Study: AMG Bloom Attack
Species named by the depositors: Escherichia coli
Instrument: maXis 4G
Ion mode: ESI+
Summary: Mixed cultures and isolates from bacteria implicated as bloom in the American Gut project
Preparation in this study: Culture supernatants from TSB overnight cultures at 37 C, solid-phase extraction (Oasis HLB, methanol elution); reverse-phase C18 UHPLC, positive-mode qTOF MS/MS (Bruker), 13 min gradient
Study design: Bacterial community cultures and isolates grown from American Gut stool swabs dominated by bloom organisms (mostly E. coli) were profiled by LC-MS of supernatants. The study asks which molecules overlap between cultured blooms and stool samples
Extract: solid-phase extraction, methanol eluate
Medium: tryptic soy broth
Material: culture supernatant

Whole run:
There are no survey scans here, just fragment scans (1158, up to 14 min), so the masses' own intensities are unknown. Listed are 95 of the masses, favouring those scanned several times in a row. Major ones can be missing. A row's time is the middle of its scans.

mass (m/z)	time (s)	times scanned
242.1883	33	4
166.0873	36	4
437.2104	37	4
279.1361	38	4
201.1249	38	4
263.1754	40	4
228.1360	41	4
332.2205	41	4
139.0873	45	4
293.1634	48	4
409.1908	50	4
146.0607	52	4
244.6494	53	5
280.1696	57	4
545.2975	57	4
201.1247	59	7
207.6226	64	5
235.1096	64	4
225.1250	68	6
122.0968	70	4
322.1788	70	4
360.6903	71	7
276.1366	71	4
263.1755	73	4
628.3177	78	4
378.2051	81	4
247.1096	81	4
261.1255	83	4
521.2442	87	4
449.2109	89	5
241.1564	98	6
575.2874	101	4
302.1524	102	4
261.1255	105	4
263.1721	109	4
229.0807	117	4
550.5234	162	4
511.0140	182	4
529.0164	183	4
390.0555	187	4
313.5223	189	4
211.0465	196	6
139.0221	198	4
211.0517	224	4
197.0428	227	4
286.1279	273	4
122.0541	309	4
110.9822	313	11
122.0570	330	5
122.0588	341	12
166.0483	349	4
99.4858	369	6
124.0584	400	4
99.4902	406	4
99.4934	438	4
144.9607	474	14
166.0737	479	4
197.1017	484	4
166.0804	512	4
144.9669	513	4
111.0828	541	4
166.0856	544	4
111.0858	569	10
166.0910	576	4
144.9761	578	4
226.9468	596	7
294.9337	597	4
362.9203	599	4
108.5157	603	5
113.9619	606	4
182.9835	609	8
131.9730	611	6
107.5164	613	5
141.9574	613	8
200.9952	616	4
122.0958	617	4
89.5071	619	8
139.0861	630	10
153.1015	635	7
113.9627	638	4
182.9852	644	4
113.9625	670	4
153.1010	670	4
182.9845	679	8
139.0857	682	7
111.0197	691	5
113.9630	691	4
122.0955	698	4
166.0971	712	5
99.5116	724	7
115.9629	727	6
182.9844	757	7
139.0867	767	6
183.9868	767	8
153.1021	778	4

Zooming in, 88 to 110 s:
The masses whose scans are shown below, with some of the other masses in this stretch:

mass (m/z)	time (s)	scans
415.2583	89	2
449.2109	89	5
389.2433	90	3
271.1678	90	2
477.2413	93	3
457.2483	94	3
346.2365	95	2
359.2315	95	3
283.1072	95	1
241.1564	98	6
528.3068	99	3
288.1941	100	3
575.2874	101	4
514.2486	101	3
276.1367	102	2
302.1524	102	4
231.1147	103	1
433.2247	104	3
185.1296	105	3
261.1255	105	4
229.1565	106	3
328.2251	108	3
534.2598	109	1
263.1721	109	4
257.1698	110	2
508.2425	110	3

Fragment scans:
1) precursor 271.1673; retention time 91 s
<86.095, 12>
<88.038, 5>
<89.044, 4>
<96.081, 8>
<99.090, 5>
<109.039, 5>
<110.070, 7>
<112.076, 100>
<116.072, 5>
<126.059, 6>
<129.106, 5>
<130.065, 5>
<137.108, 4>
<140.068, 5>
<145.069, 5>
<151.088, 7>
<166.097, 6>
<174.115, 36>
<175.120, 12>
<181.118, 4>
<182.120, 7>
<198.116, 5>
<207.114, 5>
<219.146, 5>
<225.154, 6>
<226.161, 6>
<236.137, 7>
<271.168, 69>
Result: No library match. No formula scored well. Low-mass fragments fit 96.081 C6H10N+, 86.095 C5H12N+.

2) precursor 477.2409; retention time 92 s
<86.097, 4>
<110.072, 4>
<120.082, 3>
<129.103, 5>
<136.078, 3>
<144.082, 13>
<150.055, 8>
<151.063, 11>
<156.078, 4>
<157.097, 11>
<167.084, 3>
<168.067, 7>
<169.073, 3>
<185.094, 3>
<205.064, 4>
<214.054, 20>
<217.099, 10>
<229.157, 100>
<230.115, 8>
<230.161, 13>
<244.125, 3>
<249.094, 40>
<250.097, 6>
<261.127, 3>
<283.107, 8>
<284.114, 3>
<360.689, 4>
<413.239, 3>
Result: C20H37N4O7S+; most likely C20H36N4O7S as [M+H]+. No structure assigned. Class: Polypeptides. This scan alone may not settle the call.
Fragment ions:
  86.097 = C5H12N+
  129.103 = C6H13N2O+
  144.082 = C10H10N+
  150.055 = C8H8NO2+
  157.097 = C7H13N2O2+
  214.054 = C9H12NO3S+
  283.107 = C8H19N4O5S+ loss of C12H18O2
Chance of each structure for C20H36N4O7S [M+H]+:
  CCC(C)C(NC(=O)C1CCCN1C(=O)C(CCS(C)=O)NC(=O)C(N)C(C)O)C(=O)O (in silico) (0.07)
  CC(C)CC(NC(=O)C1CCCN1C(=O)C(CCS(C)=O)NC(=O)C(N)C(C)O)C(=O)O (in silico) (0.03)
  other (0.90)

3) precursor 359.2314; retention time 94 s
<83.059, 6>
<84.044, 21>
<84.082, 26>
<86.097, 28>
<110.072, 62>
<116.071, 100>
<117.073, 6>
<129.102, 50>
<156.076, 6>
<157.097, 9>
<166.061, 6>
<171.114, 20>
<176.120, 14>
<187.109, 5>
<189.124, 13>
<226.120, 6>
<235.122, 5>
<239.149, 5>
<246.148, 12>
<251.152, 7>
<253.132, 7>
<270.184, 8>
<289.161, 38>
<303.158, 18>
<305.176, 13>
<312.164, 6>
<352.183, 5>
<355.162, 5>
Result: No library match. Formula candidates: C21H31N2O3+ 0.13. Low-mass fragments fit 116.071 C5H10NO2+, 86.097 C5H12N+, 84.082 C5H10N+, 84.044 C4H6NO+. Commonly read as 86.097 (leucine or isoleucine immonium), 84.082 (lysine or pipecolate immonium), 84.044 (glutamate or glutamine fragment), though other structures fit.

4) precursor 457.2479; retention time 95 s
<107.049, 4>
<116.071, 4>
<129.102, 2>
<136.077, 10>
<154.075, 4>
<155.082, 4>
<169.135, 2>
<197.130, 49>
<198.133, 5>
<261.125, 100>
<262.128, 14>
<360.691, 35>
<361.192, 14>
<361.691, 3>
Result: [M+H]+ of C24H32N4O5; a weak lead is Mabetailiamide, CC(C)C1NC(=O)C2CCCN2C(=O)C(Cc2ccc(O)cc2)NC(=O)C2CCCN2C1=O or something close to it. Class: Carboxylic acids and derivatives.
Fragment ions:
  136.077 = C8H10NO+
  155.082 = C7H11N2O2+
  361.192 = C23H25N2O2+

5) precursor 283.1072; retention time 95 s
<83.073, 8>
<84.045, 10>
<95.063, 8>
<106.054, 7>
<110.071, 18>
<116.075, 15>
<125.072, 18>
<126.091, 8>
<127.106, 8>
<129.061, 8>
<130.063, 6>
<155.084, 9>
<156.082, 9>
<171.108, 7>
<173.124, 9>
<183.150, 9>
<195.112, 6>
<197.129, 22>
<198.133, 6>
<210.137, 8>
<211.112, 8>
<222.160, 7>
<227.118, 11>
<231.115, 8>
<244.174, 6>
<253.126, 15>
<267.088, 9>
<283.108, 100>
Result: Best ion formula, uncertain: C14H16N2NaO3+. This ion alone may not settle the call.

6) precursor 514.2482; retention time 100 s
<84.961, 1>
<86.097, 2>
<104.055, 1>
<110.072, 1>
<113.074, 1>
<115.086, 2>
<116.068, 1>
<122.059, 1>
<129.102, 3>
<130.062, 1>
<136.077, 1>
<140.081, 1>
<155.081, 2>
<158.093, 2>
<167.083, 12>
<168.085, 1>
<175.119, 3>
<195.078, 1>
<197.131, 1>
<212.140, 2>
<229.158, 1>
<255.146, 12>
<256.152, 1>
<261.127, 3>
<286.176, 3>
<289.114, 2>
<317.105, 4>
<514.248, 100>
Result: C21H36N7O6S+; most likely C21H35N7O6S as [M+H]+. No structure assigned. This scan alone may not settle the call.
Fragment ions:
  86.097 = C5H12N+
  110.072 = C5H8N3+
  115.086 = C5H11N2O+
  122.059 = C7H8NO+
  129.102 = C6H13N2O+
  130.062 = C4H8N3O2+
  140.081 = C6H10N3O+
  155.081 = C7H11N2O2+
  175.119 = C6H15N4O2+
  197.131 = C15H17+
  229.158 = C16H21O+
  317.105 = C14H21O6S+ loss of C7H15N7
  514.248 = C21H36N7O6S+ (precursor)

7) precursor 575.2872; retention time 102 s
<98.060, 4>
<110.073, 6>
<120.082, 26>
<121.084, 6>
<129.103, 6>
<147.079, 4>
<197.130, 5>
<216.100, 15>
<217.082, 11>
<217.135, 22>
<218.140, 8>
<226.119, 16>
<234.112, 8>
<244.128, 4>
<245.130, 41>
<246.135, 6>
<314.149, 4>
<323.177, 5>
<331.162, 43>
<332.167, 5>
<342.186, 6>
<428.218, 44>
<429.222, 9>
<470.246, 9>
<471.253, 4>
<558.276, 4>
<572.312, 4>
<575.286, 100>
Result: Likely NC(=O)CCC(NC(=O)C1CCCN1C(=O)C1CCCN1C(=O)C(N)Cc1ccccc1)C(=O)NC(CO)C(=O)O or a close isomer (C27H38N6O8, [M+H]+).
Fragment ions:
  98.060 = C5H8NO+
  120.082 = C8H10N+
  129.103 = C6H13N2O+
  147.079 = C10H11O+
  197.130 = C10H17N2O2+
  217.135 = C13H17N2O+
  226.119 = C10H16N3O3+
  234.112 = C13H16NO3+
  244.128 = C10H18N3O4+
  314.149 = C17H20N3O3+
  428.218 = C23H30N3O5+ loss of C4H9N3O3
  470.246 = C22H36N3O8+ loss of C5H3N3
  471.253 = C20H35N6O7+ loss of C7H4O
  575.286 = C27H39N6O8+ (precursor)

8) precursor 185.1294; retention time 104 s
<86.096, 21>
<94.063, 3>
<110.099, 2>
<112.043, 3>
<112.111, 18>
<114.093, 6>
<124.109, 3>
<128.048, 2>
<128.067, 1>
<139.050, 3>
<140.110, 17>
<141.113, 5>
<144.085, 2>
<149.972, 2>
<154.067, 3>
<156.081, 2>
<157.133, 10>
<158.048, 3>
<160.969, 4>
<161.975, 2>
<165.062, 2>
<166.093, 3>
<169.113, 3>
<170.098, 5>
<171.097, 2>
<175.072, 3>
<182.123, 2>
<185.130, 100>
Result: Best ion formula, uncertain: C9H17N2O2+.

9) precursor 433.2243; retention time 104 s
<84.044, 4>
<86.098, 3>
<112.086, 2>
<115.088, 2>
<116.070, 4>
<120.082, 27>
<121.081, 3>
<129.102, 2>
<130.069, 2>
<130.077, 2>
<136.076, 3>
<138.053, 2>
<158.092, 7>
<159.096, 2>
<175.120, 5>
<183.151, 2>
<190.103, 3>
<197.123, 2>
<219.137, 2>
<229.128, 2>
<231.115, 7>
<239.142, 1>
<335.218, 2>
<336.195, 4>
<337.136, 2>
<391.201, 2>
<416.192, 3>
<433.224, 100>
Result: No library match. No formula scored well. Low-mass fragments fit 116.070 C5H10NO2+, 115.088 C5H11N2O+.

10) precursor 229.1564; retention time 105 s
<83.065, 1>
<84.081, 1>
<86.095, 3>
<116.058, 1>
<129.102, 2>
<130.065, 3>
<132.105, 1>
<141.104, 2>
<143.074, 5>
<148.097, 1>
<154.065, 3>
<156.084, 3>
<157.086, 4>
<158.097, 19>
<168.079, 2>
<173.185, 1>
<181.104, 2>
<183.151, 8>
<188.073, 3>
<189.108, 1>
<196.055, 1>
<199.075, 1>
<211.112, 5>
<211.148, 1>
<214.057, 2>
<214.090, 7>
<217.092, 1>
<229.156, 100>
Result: C11H21N2O3+; most likely C11H20N2O3 as [M+H]+. No structure assigned. This scan alone may not settle the call.
Fragment ions:
  84.081 = C5H10N+ loss of C6H11NO3
  86.095 = C5H12N+ loss of C6H9NO3
  129.102 = C6H13N2O+ loss of C5H8O2
  130.065 = C9H8N+
  148.097 = C6H14NO3+ loss of C5H7N
  157.086 = C8H13O3+ loss of C3H8N2
  158.097 = C11H12N+
  229.156 = C11H21N2O3+ (precursor)

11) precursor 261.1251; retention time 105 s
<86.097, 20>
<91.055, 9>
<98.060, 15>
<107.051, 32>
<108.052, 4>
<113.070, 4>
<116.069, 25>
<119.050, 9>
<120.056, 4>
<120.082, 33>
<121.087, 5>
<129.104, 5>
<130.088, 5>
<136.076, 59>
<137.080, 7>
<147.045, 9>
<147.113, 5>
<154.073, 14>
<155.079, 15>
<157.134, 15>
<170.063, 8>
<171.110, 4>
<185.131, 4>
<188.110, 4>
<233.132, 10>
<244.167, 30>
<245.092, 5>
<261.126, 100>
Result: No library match. Formula candidates: C11H21N2O3S+ 0.09. Losses from the precursor: C3H9NO2 to 170.063. Low-mass fragments fit 116.069 C5H10NO2+, 86.097 C5H12N+. Commonly read as 86.097 (leucine or isoleucine immonium), though other structures fit.

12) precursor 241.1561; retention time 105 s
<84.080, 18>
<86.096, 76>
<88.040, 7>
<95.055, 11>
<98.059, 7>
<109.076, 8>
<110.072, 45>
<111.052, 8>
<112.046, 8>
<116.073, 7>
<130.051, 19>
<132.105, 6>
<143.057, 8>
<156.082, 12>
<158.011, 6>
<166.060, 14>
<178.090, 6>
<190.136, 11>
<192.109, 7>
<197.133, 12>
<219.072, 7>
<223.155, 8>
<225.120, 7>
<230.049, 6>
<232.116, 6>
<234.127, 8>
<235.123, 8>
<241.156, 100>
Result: Ion formula C12H21N2O3+; adduct and structure open. This scan alone may not settle the call.
Fragment ions:
  84.080 = C5H10N+ loss of C7H11NO3
  86.096 = C5H12N+ loss of C7H9NO3
  88.040 = C3H6NO2+ loss of C9H15NO
  98.059 = C5H8NO+ loss of C7H13NO2
  109.076 = C6H9N2+ loss of C6H12O3
  130.051 = C5H8NO3+ loss of C7H13N
  241.156 = C12H21N2O3+ (precursor)

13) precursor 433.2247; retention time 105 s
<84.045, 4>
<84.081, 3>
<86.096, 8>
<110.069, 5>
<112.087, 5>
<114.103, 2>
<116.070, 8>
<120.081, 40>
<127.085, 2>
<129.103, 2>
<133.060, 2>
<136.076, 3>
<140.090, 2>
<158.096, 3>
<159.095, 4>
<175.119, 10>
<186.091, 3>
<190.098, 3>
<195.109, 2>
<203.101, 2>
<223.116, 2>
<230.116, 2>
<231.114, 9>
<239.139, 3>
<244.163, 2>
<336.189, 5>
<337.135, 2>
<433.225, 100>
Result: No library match. No formula scored well. Low-mass fragments fit 120.081 C8H10N+, 116.070 C5H10NO2+, 86.096 C5H12N+, 84.081 C5H10N+, 84.045 C4H6NO+. Commonly read as 120.081 (phenylalanine immonium), 86.096 (leucine or isoleucine immonium), though other structures fit.

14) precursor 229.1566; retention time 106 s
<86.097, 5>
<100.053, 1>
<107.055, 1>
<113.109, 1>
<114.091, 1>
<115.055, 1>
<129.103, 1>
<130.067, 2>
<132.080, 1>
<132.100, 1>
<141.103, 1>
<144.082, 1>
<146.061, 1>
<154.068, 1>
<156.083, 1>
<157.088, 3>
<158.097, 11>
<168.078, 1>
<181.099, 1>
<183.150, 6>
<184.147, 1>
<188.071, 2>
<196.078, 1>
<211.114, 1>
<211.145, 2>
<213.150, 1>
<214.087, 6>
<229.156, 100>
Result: C11H21N2O3+; most likely C11H20N2O3 as [M+H]+. No structure assigned. This scan alone may not settle the call.
Fragment ions:
  86.097 = C5H12N+ loss of C6H9NO3
  113.109 = C6H13N2+ loss of C5H8O3
  114.091 = C6H12NO+ loss of C5H9NO2
  115.055 = C9H7+
  129.103 = C6H13N2O+ loss of C5H8O2
  132.080 = C9H10N+
  132.100 = C6H14NO2+ loss of C5H7NO
  141.103 = C7H13N2O+ loss of C4H8O2
  144.082 = C10H10N+
  158.097 = C11H12N+
  183.150 = C10H19N2O+ loss of CH2O2
  211.145 = C11H19N2O2+ loss of H2O
  229.156 = C11H21N2O3+ (precursor)

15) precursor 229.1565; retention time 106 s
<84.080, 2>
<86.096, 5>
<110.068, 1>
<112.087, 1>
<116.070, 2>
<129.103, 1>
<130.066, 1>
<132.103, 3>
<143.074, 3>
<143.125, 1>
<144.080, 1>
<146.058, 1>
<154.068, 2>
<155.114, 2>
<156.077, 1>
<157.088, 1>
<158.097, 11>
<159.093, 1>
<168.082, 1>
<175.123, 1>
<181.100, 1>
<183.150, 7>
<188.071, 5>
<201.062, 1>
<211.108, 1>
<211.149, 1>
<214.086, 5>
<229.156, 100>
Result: C11H21N2O3+; most likely C11H20N2O3 as [M+H]+. No structure assigned. This scan alone may not settle the call.
Fragment ions:
  84.080 = C5H10N+ loss of C6H11NO3
  86.096 = C5H12N+ loss of C6H9NO3
  116.070 = C5H10NO2+ loss of C6H11NO
  129.103 = C6H13N2O+ loss of C5H8O2
  130.066 = C9H8N+
  144.080 = C10H10N+
  158.097 = C11H12N+
  175.123 = C11H15N2+ loss of 3 H2O
  183.150 = C10H19N2O+ loss of CH2O2
  229.156 = C11H21N2O3+ (precursor)

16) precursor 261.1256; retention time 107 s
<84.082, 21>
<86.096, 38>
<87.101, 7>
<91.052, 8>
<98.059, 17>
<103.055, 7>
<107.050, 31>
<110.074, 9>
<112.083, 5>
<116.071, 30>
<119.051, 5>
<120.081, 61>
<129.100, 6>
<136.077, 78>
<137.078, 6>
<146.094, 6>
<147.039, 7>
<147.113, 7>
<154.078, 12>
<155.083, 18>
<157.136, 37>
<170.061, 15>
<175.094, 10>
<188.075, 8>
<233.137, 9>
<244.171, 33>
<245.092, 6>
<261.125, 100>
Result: Ion formula C14H17N2O3+; adduct and structure open.
Fragment ions:
  84.082 = C5H10N+ loss of C9H7NO3
  86.096 = C5H12N+ loss of C9H5NO3
  98.059 = C5H8NO+ loss of C9H9NO2
  103.055 = C8H7+ loss of C6H10N2O3
  107.050 = C7H7O+ loss of C7H10N2O2
  116.071 = C5H10NO2+ loss of C9H7NO
  120.081 = C8H10N+ loss of C6H7NO3
  155.083 = C7H11N2O2+ loss of C7H6O
  170.061 = C11H8NO+ loss of C3H9NO2
  245.092 = C13H13N2O3+ loss of CH4
  261.125 = C14H17N2O3+ (precursor)

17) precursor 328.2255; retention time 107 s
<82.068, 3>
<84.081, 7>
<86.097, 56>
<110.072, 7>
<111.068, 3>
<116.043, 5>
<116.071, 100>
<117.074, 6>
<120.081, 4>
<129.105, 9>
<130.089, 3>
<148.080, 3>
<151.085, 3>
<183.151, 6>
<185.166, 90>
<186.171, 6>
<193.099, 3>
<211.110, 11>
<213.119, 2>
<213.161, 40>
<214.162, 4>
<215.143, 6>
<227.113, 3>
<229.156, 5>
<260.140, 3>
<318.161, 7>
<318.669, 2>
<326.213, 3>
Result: C16H30N3O4+; most likely C16H29N3O4 as [M+H]+. No structure assigned. Class: Carboxylic acids and derivatives.
Fragment ions:
  84.081 = C5H10N+
  86.097 = C5H12N+
  110.072 = C5H8N3+
  116.071 = C5H10NO2+
  183.151 = C10H19N2O+ loss of C6H11NO3
  213.161 = C11H21N2O2+ loss of C5H9NO2
  215.143 = C15H19O+
  229.156 = C11H21N2O3+ loss of C5H9NO
Chance of each structure for C16H29N3O4 [M+H]+:
  Ile-Val-Pro, CCC(C)C(N)C(=O)NC(C(=O)N1CCCC1C(=O)O)C(C)C (0.10)
  Val-Ile-Pro, CCC(C)C(NC(=O)C(N)C(C)C)C(=O)N1CCCC1C(=O)O (0.08)
  Leu-Val-Pro, CC(C)CC(N)C(=O)NC(C(=O)N1CCCC1C(=O)O)C(C)C (0.06)
  Val-Leu-Pro, CC(C)CC(NC(=O)C(N)C(C)C)C(=O)N1CCCC1C(=O)O (0.04)
  other (0.72)

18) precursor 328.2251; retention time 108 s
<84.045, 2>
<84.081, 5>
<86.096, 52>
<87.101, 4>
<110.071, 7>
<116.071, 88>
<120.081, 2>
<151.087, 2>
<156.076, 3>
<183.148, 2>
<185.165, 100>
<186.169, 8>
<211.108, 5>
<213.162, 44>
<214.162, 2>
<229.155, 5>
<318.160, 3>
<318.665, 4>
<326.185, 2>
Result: C16H30N3O4+; most likely C16H29N3O4 as [M+H]+. No structure assigned.
Fragment ions:
  84.081 = C5H10N+
  86.096 = C5H12N+
  110.071 = C5H8N3+
  116.071 = C5H10NO2+
  185.165 = C10H21N2O+ loss of C6H9NO3
  211.108 = C10H15N2O3+ loss of C6H15NO
  229.155 = C11H21N2O3+ loss of C5H9NO
Chance of each structure for C16H29N3O4 [M+H]+:
  Val-Leu-Pro, CC(C)CC(NC(=O)C(N)C(C)C)C(=O)N1CCCC1C(=O)O (0.29)
  Val-Ile-Pro, CCC(C)C(NC(=O)C(N)C(C)C)C(=O)N1CCCC1C(=O)O (0.14)
  Ile-Val-Pro, CCC(C)C(N)C(=O)NC(C(=O)N1CCCC1C(=O)O)C(C)C (0.06)
  Leu-Val-Pro, CC(C)CC(N)C(=O)NC(C(=O)N1CCCC1C(=O)O)C(C)C (0.05)
  other (0.46)

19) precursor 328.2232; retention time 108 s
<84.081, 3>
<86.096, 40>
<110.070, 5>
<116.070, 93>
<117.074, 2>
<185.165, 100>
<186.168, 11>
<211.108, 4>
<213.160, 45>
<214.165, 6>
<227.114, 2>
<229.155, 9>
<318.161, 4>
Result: C16H30N3O4+; most likely C16H29N3O4 as [M+H]+. No structure assigned. Class: Carboxylic acids and derivatives.
Fragment ions:
  86.096 = C5H12N+
  110.070 = C5H8N3+
  116.070 = C5H10NO2+
  185.165 = C10H21N2O+ loss of C6H9NO3
  213.160 = C11H21N2O2+ loss of C5H9NO2
  229.155 = C11H21N2O3+ loss of C5H9NO
Chance of each structure for C16H29N3O4 [M+H]+:
  Val-Leu-Pro, CC(C)CC(NC(=O)C(N)C(C)C)C(=O)N1CCCC1C(=O)O (0.29)
  Val-Ile-Pro, CCC(C)C(NC(=O)C(N)C(C)C)C(=O)N1CCCC1C(=O)O (0.14)
  Ile-Val-Pro, CCC(C)C(N)C(=O)NC(C(=O)N1CCCC1C(=O)O)C(C)C (0.06)
  Leu-Val-Pro, CC(C)CC(N)C(=O)NC(C(=O)N1CCCC1C(=O)O)C(C)C (0.05)
  other (0.46)

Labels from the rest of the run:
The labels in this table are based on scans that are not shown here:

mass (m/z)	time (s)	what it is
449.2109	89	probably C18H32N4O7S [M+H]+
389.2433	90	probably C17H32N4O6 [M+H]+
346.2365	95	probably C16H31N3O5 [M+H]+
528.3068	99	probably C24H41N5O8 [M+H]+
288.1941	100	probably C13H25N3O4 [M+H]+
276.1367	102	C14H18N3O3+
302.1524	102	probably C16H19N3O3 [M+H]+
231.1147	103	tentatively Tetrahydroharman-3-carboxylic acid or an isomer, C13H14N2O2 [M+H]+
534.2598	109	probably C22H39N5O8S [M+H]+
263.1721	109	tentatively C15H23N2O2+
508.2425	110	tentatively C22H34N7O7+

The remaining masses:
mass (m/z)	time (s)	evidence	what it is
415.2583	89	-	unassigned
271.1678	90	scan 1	unassigned
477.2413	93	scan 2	probably C20H36N4O7S [M+H]+
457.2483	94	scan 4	tentatively Mabetailiamide or an isomer, C24H32N4O5 [M+H]+
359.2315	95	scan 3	unassigned
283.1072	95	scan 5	tentatively C14H16N2NaO3+
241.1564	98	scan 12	probably C12H21N2O3+
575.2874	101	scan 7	likely NC(=O)CCC(NC(=O)C1CCCN1C(=O)C1CCCN1C(=O)C(N)Cc1ccccc1)C(=O)NC(CO)C(=O)O or an isomer, C27H38N6O8 [M+H]+
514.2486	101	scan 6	probably C21H35N7O6S [M+H]+
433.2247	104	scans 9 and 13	unassigned
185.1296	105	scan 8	tentatively C9H17N2O2+
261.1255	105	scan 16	C14H17N2O3+
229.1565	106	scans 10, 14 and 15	probably C11H20N2O3 [M+H]+
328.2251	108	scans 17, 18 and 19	probably C16H29N3O4 [M+H]+
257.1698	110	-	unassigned